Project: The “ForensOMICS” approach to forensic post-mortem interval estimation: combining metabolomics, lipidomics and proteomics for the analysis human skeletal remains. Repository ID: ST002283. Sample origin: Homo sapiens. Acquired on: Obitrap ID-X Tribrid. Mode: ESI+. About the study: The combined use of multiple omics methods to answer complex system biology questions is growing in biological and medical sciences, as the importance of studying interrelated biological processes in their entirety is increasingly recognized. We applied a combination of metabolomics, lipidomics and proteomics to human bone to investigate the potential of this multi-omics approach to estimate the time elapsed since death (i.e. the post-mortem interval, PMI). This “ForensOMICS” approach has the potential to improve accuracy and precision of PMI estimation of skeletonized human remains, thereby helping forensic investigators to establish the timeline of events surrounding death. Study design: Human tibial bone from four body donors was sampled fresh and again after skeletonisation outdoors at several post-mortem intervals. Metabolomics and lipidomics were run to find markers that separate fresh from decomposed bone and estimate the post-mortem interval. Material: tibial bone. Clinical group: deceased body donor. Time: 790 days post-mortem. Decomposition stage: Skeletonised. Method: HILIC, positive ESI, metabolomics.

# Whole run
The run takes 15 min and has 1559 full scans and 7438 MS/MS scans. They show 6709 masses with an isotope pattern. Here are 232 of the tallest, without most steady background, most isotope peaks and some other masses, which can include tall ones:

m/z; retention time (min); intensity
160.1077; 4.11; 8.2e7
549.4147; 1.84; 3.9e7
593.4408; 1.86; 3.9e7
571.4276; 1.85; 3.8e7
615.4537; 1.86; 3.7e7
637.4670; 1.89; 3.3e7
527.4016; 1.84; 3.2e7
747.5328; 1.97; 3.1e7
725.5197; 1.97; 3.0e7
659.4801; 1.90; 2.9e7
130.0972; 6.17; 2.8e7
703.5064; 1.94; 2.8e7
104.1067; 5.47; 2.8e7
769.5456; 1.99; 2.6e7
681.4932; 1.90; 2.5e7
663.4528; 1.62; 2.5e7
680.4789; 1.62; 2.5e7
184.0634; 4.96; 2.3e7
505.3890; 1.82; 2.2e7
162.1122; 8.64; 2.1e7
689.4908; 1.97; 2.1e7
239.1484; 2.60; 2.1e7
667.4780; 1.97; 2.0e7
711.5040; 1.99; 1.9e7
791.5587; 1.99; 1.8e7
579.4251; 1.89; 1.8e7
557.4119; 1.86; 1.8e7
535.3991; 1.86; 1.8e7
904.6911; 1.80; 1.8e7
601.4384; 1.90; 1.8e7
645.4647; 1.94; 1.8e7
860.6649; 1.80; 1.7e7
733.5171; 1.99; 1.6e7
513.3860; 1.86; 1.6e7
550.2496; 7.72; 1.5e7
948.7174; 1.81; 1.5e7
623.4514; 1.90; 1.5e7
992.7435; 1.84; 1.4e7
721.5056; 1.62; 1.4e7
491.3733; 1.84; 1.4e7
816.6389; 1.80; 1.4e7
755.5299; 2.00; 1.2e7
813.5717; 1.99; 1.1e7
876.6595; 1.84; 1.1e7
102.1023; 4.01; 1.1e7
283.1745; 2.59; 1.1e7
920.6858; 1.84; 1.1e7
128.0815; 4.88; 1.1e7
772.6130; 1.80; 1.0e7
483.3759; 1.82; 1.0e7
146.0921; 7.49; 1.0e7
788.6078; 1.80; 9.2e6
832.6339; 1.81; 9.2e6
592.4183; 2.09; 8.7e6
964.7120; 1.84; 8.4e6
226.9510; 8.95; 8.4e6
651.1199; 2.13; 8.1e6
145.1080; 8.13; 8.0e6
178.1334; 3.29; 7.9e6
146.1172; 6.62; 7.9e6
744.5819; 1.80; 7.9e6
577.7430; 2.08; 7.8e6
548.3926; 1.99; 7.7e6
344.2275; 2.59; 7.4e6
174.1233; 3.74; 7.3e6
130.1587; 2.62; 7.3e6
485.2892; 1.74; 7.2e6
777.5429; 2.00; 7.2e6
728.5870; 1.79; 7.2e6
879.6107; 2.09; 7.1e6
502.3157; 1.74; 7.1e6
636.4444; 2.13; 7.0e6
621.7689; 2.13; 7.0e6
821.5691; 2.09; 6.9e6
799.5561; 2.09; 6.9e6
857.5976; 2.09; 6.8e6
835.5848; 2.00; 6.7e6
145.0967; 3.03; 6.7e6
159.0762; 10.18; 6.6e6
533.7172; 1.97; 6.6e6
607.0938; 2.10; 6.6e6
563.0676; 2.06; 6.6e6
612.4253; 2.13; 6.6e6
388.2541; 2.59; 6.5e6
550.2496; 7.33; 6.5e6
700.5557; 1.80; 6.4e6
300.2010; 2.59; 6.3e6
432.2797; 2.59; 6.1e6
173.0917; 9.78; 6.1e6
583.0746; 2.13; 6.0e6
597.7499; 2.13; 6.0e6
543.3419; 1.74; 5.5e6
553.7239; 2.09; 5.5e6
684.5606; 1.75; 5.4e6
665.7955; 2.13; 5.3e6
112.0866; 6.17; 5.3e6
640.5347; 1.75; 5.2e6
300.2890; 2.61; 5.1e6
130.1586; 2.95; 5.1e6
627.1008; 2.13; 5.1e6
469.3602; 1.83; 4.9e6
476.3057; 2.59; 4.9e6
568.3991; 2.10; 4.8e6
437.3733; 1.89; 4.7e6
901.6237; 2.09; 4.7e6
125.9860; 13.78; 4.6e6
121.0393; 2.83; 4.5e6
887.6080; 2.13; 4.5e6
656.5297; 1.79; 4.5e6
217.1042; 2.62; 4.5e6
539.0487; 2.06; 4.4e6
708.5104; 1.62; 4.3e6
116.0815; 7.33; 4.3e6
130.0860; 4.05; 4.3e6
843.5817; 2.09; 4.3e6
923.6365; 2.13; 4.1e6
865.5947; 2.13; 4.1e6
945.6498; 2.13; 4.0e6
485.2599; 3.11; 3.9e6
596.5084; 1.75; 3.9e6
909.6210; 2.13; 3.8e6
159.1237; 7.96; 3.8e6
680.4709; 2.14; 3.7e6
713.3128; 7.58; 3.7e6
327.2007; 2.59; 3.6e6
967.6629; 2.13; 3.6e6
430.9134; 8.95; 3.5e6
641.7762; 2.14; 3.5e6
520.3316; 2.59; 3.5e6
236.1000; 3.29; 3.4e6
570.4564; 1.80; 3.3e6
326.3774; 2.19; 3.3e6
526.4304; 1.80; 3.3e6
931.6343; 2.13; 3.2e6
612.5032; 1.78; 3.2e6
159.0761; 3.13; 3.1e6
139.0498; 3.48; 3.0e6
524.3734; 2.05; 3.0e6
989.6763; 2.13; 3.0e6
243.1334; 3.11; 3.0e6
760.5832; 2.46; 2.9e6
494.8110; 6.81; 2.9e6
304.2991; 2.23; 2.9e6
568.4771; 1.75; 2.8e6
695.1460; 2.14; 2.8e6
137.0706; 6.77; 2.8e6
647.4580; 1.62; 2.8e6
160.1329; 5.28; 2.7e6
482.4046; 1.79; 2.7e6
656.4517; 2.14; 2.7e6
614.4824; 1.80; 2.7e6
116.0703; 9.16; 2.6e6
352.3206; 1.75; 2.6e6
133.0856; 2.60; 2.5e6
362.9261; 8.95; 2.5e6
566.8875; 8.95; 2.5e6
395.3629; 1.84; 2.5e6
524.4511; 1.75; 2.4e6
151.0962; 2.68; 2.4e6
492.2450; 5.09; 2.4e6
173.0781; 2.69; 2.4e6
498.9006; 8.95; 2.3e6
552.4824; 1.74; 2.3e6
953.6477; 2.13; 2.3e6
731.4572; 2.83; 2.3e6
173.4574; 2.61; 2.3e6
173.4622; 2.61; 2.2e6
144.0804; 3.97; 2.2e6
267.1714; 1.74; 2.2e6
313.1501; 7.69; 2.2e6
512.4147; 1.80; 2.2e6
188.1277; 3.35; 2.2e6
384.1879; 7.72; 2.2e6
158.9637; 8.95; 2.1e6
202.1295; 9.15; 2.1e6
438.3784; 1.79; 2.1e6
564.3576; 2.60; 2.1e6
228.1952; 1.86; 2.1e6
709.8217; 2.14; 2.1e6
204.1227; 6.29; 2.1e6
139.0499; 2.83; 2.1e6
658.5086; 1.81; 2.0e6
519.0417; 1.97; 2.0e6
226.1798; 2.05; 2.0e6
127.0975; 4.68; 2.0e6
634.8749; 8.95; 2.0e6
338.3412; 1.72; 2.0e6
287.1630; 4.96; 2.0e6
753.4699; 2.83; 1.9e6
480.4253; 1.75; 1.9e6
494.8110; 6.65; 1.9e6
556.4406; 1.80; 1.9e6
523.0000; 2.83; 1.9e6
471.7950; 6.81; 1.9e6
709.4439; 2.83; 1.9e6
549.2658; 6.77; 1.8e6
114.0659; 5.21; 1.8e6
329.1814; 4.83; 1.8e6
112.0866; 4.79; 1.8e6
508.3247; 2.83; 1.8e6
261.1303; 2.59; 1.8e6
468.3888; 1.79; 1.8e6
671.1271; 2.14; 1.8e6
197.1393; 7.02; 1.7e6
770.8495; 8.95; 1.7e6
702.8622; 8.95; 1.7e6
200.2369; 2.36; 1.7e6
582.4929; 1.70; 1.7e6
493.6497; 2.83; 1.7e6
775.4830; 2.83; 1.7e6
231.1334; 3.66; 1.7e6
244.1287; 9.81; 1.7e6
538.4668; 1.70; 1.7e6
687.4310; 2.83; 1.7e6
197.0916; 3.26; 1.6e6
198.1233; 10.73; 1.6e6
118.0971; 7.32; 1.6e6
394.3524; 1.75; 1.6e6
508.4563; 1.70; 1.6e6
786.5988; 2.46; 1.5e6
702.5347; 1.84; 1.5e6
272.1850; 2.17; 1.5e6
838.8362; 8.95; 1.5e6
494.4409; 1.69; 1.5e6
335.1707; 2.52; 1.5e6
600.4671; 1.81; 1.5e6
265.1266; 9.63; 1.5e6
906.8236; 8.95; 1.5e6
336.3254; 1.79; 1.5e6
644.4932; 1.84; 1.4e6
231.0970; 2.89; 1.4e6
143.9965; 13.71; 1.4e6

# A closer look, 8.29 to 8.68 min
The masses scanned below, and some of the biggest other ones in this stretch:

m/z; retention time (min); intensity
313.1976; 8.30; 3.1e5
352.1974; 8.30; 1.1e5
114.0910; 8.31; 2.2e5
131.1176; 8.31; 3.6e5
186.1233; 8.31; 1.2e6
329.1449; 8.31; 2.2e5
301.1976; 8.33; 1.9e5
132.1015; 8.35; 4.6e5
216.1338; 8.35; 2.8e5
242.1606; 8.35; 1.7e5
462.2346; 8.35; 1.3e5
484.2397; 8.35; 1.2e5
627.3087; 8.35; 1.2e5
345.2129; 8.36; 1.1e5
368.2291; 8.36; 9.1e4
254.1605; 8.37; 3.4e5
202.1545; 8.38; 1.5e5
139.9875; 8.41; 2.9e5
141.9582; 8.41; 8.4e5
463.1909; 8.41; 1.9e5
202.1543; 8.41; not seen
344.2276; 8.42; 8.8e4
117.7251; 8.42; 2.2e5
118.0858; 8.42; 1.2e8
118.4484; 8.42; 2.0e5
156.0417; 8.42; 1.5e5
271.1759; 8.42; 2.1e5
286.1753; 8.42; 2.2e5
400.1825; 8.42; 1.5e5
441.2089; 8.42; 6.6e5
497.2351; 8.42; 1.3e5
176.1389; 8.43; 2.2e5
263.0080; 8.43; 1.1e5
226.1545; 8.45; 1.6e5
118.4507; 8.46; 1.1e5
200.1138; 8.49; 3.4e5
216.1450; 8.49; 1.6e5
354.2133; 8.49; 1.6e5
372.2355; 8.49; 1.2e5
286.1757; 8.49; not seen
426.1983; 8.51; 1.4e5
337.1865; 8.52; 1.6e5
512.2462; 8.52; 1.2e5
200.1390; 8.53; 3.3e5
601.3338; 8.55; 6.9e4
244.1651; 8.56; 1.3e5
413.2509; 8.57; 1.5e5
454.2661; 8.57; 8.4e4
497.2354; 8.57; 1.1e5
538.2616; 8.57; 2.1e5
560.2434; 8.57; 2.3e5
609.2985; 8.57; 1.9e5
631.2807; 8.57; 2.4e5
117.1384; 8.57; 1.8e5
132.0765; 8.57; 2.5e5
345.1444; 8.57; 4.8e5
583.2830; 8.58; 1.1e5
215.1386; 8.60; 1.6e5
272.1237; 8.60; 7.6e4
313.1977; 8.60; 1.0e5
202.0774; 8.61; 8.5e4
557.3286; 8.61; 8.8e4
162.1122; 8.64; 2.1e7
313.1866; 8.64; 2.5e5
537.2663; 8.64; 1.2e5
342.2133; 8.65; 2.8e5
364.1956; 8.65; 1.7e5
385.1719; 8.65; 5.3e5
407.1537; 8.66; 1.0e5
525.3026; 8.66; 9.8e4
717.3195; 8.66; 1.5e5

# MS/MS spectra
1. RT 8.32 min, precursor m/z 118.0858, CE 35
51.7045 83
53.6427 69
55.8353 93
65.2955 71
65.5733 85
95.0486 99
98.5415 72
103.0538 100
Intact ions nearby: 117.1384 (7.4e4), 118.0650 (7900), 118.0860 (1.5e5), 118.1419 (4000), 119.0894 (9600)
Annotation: The ion is C5H12NO2+. A better scan would help confirm this. Some main peaks are unassigned, so the spectrum may be mixed.

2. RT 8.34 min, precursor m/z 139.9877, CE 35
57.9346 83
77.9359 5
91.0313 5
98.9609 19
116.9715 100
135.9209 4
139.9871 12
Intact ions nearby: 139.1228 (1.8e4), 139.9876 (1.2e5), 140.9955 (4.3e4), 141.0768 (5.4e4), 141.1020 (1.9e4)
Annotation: Reads as inorganic or metal-containing ion. Estimated probability 0.80.

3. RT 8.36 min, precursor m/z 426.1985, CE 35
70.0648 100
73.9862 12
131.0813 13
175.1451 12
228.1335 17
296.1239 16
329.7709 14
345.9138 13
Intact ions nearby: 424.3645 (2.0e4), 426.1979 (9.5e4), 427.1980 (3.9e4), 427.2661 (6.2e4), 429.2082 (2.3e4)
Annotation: Formula: undetermined. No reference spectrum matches.

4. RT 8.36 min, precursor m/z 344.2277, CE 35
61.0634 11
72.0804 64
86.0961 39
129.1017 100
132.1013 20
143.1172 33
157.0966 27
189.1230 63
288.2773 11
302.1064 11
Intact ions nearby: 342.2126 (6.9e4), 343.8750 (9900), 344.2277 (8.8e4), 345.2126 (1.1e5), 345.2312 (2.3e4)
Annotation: Formula: undetermined. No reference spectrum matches.

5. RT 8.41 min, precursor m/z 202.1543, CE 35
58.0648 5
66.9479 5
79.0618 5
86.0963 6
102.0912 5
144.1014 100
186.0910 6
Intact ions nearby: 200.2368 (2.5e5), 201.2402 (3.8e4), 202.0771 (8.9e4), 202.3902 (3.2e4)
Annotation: The ion is C9H20N3O2+. Estimated probability 0.97.
Fragment ions:
  58.0648: C3H8N+
  86.0963: C5H12N+
  102.0912: C5H12NO+
  144.1014: C7H14NO2+

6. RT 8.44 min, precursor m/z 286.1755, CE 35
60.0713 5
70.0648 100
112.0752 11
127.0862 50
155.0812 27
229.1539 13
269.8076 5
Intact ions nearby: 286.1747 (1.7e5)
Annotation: C13H24N3O4+; most likely C13H23N3O4 as [M+H]+. No structure assigned. Estimated probability 0.97.
Fragment ions:
  70.0648: C4H8N+
  112.0752: C6H10NO+
  127.0862: C6H11N2O+
  155.0812: C7H11N2O2+
  229.1539: C11H21N2O3+
Ranked candidates for C13H23N3O4 [M+H]+:
  Gly-Pro-Ile, CCC(C)C(NC(=O)C1CCCN1C(=O)CN)C(=O)O 15%
  Gly-Pro-Leu, CC(C)CC(NC(=O)C1CCCN1C(=O)CN)C(=O)O 10%
  something else 75%

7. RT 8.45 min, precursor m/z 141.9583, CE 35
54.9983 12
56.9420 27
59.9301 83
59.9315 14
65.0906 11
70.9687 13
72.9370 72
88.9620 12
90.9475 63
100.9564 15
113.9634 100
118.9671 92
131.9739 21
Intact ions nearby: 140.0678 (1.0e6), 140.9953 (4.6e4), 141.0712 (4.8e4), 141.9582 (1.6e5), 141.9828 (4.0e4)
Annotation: Reads as inorganic or metal-containing ion. Estimated probability 0.80.

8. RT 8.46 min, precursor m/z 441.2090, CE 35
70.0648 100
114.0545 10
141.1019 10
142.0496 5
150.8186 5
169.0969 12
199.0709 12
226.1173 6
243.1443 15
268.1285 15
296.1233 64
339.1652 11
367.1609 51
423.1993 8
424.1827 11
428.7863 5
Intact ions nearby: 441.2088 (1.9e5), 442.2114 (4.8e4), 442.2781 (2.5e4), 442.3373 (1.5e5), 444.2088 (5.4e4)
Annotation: Losses from the precursor: NH3 to 424.1827. Formula candidates: C16H34N4O8P+, score 0.17. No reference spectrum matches.

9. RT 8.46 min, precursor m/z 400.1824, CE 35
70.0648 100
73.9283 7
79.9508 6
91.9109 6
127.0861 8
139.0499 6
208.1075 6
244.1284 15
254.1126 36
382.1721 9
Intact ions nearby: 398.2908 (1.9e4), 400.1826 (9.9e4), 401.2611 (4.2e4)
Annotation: C16H26N5O7+; most likely C16H25N5O7 as [M+H]+. No structure assigned. Estimated probability 0.75.
Fragment ions:
  70.0648: C4H8N+
  127.0861: C6H11N2O+
  139.0499: C6H7N2O2+
  208.1075: C10H14N3O2+
  244.1284: C10H18N3O4+
  254.1126: C11H16N3O4+

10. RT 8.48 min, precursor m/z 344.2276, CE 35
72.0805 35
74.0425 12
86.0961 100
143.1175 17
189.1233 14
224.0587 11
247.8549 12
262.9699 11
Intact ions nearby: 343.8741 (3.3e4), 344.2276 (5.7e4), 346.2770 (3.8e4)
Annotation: Formula: undetermined. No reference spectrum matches.

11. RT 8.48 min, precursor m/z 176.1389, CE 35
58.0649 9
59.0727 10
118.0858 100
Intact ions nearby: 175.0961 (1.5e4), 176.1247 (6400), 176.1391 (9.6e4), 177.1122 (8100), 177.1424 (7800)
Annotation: Best ion formula, uncertain: C7H18N3O2+. Estimated probability 0.84.
Fragment ions:
  58.0649: C3H8N+
  118.0858: C5H12NO2+

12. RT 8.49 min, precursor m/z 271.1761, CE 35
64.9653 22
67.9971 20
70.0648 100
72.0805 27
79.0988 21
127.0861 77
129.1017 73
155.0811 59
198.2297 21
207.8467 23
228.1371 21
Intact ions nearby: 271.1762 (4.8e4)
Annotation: C12H23N4O3+; most likely C12H22N4O3 as [M+H]+. No structure assigned. Estimated probability 0.85.
Fragment ions:
  70.0648: C4H8N+
  72.0805: C4H10N+
  127.0861: C6H11N2O+
  129.1017: C6H13N2O+
  155.0811: C7H11N2O2+
Ranked candidates for C12H22N4O3 [M+H]+:
  CC(C)C(NC(=O)CNC(=O)C1CCCN1)C(N)=O (in silico) 9%
  CC(C)C(NC(=O)C1CCCN1C(=O)CN)C(N)=O (in silico) 6%
  something else 85%

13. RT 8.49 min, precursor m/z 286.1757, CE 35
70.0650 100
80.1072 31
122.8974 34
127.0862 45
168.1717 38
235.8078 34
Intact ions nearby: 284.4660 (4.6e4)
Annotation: Best ion formula, uncertain: C13H24N3O4+. Estimated probability 0.52.
Fragment ions:
  70.0650: C4H8N+
  127.0862: C6H11N2O+
Ranked candidates for C13H23N3O4 [M+H]+:
  Gly-Pro-Leu, CC(C)CC(NC(=O)C1CCCN1C(=O)CN)C(=O)O 26%
  something else 74%

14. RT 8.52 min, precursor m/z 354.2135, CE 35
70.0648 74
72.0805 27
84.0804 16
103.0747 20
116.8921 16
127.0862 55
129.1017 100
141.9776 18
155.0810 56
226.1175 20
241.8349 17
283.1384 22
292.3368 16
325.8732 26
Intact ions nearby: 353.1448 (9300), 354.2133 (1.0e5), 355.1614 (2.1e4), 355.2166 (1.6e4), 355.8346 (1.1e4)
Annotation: C16H28N5O4+; most likely C16H27N5O4 as [M+H]+. No structure assigned. Estimated probability 0.91.
Fragment ions:
  70.0648: C4H8N+
  72.0805: C4H10N+
  84.0804: C5H10N+
  103.0747: C5H11O2+
  127.0862: C6H11N2O+
  129.1017: C6H13N2O+
  155.0810: C7H11N2O2+
  226.1175: C10H16N3O3+
  283.1384: C12H19N4O4+
Ranked candidates for C16H27N5O4 [M+H]+:
  CC(NC(=O)C1CCCN1C(=O)CN)C(=O)NCC(=O)N1CCCC1 (in silico) 9%
  CNC(=O)C1CCCN1C(=O)C(C)NC(=O)C1CCCN1C(=O)CN (in silico) 3%
  something else 88%

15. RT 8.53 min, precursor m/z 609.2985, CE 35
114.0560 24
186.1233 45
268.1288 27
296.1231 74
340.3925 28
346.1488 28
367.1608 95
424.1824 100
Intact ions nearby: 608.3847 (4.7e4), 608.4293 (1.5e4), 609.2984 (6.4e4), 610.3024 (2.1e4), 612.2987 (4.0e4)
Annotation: Best ion formula, uncertain: C26H41N8O9+. A better scan would help confirm this. Estimated probability 0.70.
Fragment ions:
  186.1233: C8H16N3O2+
  296.1231: C13H18N3O5+

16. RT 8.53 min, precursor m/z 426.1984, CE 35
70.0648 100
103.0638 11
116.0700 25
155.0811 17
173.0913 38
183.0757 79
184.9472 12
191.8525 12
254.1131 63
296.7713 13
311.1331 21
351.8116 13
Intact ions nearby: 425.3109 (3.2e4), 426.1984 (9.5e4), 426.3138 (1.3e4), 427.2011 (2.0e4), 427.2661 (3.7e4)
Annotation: Formula: undetermined. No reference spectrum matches.

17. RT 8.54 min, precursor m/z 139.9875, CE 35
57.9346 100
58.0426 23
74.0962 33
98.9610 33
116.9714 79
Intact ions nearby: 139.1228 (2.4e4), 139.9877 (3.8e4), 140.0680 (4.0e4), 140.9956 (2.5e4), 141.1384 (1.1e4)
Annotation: Reads as inorganic or metal-containing ion. Estimated probability 0.65. The spectrum may be mixed.

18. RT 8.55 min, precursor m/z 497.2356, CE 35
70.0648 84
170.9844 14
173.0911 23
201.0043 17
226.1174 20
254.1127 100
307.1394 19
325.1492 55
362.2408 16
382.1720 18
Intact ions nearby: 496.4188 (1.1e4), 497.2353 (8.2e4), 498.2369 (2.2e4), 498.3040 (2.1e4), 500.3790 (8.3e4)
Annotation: Formula: undetermined. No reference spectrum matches.

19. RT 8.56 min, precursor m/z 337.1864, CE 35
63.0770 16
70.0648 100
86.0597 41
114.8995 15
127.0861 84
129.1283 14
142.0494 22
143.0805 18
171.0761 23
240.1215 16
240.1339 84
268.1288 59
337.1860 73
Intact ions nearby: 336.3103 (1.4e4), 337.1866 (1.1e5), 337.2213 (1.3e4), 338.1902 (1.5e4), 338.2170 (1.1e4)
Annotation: C16H25N4O4+; most likely C16H24N4O4 as [M+H]+. No structure assigned. Estimated probability 0.97. Likely class: Carboxylic acids and derivatives.
Fragment ions:
  70.0648: C4H8N+
  86.0597: C4H8NO+
  127.0861: C6H11N2O+
  142.0494: C6H8NO3+
  143.0805: C6H11N2O2+
  171.0761: C7H11N2O3+
  240.1215: C12H18NO4+
  240.1339: C11H18N3O3+
  268.1288: C12H18N3O4+
  337.1860: precursor

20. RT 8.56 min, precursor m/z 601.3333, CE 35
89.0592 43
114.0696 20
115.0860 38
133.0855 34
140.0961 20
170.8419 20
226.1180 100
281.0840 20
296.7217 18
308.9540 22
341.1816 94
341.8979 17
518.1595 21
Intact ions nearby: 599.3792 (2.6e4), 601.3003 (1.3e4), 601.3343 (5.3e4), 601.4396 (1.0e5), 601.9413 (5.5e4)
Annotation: Formula: undetermined. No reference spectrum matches. The spectrum may be mixed.

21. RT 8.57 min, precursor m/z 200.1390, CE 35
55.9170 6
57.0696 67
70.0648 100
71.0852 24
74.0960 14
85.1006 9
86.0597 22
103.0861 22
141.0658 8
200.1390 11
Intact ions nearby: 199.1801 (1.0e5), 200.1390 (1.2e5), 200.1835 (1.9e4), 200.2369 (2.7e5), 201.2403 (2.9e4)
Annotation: C9H18N3O2+; most likely C9H17N3O2 as [M+H]+. No structure assigned. Estimated probability 0.88. The spectrum may be mixed.
Fragment ions:
  57.0696: C4H9+
  70.0648: C4H8N+
  71.0852: C5H11+
  74.0960: C4H12N+
  85.1006: C6H13+
  86.0597: C4H8NO+
  103.0861: C4H11N2O+
  141.0658: C6H9N2O2+
  200.1390: precursor
Ranked candidates for C9H17N3O2 [M+H]+:
  N-(4-amino-4-oxobutyl)pyrrolidine-2-carboxamide, NC(=O)CCCNC(=O)C1CCCN1 19%
  2-amino-N-(4-amino-4-oxobutyl)pent-4-enamide, C=CCC(N)C(=O)NCCCC(N)=O 4%
  something else 77%

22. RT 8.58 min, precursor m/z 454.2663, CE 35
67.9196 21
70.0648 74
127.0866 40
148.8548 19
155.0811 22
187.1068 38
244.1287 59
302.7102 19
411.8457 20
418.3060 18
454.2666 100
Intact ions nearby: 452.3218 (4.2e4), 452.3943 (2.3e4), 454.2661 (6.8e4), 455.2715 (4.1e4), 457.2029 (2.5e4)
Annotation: Formula: undetermined. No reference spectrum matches.

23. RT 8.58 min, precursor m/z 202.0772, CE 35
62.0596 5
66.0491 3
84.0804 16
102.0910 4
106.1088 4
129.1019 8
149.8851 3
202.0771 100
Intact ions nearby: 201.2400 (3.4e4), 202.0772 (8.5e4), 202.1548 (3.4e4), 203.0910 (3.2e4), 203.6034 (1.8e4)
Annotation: Best ion formula, uncertain: C2H12N5O6+. May be an in-source fragment.

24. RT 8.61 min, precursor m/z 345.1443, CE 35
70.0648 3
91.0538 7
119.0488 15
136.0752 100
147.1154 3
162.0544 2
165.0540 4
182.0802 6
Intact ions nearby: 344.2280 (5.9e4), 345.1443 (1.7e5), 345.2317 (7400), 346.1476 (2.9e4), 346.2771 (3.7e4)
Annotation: Putatively Tyr-Tyr (C18H20N2O5, [M+H]+): C(O)(=NC(Cc1ccc(O)cc1)C(=O)O)C(N)Cc1ccc(O)cc1.
Fragment ions:
  91.0538: C7H7+ benzyl/tropylium
  119.0488: C8H7O+
  136.0752: C8H10NO+ tyrosine immonium
  162.0544: C9H8NO2+
  165.0540: C9H9O3+ (*C(Cc1ccc(O)cc1)C(=O)O)
  182.0802: C9H12NO3+

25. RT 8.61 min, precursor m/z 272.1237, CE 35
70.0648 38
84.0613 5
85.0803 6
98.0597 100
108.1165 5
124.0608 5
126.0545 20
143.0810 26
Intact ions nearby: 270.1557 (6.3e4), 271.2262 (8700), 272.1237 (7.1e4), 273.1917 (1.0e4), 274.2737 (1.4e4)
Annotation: C11H18N3O5+; most likely C11H17N3O5 as [M+H]+. No structure assigned. Estimated probability 0.92.
Fragment ions:
  70.0648: C4H8N+
  98.0597: C5H8NO+
  124.0608: C3H10NO4+
  126.0545: C6H8NO2+
  143.0810: C6H11N2O2+
Ranked candidates for C11H17N3O5 [M+H]+:
  CC(NC(=O)C1CCCN1C=O)C(=O)NCC(=O)O (in silico) 21%
  something else 79%

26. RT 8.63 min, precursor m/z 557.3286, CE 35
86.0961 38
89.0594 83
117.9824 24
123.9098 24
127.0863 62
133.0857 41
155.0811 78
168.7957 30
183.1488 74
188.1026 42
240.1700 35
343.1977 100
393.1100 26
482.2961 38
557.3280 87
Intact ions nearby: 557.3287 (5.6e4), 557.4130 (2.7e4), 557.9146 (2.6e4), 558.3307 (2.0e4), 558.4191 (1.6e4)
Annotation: Losses from the precursor: C2H5NO2 to 482.2961. Formula: undetermined. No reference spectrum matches. The spectrum may be mixed.

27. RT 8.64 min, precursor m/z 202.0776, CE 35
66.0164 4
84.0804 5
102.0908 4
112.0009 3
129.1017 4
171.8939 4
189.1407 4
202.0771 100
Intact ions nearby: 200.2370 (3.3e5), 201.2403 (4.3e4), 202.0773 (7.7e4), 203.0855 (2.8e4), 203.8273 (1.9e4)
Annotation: Best ion formula, uncertain: C2H12N5O6+. May be an in-source fragment.

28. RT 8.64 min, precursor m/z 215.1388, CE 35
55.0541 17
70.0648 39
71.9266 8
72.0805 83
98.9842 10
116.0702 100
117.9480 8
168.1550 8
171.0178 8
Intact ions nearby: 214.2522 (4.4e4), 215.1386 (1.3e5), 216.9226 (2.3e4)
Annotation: Likely Valylproline, CC(C)C(N)C(=O)N1CCCC1C(=O)O or a close isomer (C10H18N2O3, [M+H]+). Estimated probability 0.75. Likely class: Carboxylic acids and derivatives.
Fragment ions:
  55.0541: C4H7+
  70.0648: C4H8N+
  72.0805: C4H10N+
  116.0702: C5H10NO2+

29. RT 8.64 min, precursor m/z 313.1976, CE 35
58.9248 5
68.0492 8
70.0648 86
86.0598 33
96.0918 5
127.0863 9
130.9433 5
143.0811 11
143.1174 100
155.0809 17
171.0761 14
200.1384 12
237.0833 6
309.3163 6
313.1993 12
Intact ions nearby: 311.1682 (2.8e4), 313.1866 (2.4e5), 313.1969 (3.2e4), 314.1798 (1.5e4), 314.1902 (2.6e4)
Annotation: Formula: undetermined. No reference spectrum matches. The spectrum may be mixed.

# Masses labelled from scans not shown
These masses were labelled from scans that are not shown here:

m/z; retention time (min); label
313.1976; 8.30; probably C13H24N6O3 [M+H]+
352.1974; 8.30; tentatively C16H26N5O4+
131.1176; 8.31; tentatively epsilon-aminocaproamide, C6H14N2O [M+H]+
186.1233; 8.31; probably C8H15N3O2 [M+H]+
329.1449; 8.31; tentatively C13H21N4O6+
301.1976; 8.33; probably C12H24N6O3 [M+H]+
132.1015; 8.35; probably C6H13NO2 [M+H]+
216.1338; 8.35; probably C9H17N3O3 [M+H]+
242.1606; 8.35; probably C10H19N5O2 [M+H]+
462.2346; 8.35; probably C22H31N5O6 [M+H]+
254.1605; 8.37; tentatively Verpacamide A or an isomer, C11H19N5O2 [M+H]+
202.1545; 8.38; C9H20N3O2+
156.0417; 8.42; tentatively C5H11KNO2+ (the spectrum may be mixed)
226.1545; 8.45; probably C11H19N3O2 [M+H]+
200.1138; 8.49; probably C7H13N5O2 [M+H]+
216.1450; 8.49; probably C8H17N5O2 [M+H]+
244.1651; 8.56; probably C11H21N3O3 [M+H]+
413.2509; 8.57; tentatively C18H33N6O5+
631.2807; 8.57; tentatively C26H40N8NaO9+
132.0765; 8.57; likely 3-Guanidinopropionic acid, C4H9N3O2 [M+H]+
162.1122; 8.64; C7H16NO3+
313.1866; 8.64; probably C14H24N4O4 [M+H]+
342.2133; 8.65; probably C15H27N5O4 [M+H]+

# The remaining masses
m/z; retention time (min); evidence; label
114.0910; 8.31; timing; probably [M+H-NH3]+ of the molecule that gives 131.1176 (tentatively epsilon-aminocaproamide)
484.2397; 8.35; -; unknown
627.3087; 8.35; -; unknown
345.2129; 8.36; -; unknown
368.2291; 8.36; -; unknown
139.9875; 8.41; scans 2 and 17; probably an inorganic or metal-containing ion
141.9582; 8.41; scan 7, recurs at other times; probably an inorganic or metal-containing ion (perhaps background, or a peak's tail)
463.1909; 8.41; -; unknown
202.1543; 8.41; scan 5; C9H20N3O2+ (not in the survey scan, so doubtful)
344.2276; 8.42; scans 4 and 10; unknown
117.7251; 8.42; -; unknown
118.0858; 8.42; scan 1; probably C5H12NO2+ (the spectrum may be mixed)
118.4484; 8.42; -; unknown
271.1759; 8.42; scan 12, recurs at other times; probably C12H22N4O3 [M+H]+ (perhaps background, or a peak's tail)
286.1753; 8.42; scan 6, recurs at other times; probably C13H23N3O4 [M+H]+ (perhaps background, or a peak's tail)
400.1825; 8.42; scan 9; probably C16H25N5O7 [M+H]+
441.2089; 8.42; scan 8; unknown
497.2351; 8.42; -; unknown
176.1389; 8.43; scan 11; tentatively C7H18N3O2+
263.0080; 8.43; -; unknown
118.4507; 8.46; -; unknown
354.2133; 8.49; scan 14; probably C16H27N5O4 [M+H]+
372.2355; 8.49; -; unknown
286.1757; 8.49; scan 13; tentatively C13H24N3O4+ (not in the survey scan, so doubtful)
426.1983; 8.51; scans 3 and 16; unknown
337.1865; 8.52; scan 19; probably C16H24N4O4 [M+H]+
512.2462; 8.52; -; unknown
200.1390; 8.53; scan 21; probably C9H17N3O2 [M+H]+ (the spectrum may be mixed)
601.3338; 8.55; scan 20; unknown
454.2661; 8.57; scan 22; unknown
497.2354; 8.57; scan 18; unknown
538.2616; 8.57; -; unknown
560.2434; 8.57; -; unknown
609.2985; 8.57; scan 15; tentatively C26H41N8O9+
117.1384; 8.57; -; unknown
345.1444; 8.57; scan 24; putatively Tyr-Tyr, C18H20N2O5 [M+H]+
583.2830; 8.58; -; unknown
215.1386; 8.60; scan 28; likely Valylproline or an isomer, C10H18N2O3 [M+H]+
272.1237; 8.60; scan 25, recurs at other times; probably C11H17N3O5 [M+H]+ (perhaps background, or a peak's tail)
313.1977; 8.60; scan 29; unknown
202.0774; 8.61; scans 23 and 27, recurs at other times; tentatively C2H12N5O6+ (perhaps background, or a peak's tail)
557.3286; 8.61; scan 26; unknown
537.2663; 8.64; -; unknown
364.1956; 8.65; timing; probably [M+Na]+ of the molecule that gives 342.2133 (C15H27N5O4)
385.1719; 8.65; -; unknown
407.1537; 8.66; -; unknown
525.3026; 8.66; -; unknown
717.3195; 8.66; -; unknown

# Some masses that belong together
- At 8.31 min, 2 masses probably come from one molecule, tentatively epsilon-aminocaproamide (C6H14N2O): 131.1176 [M+H]+ and 114.0910 [M+H-NH3]+.
- At 8.65 min, 2 masses probably come from one molecule, C15H27N5O4: 342.2133 [M+H]+ and 364.1956 [M+Na]+.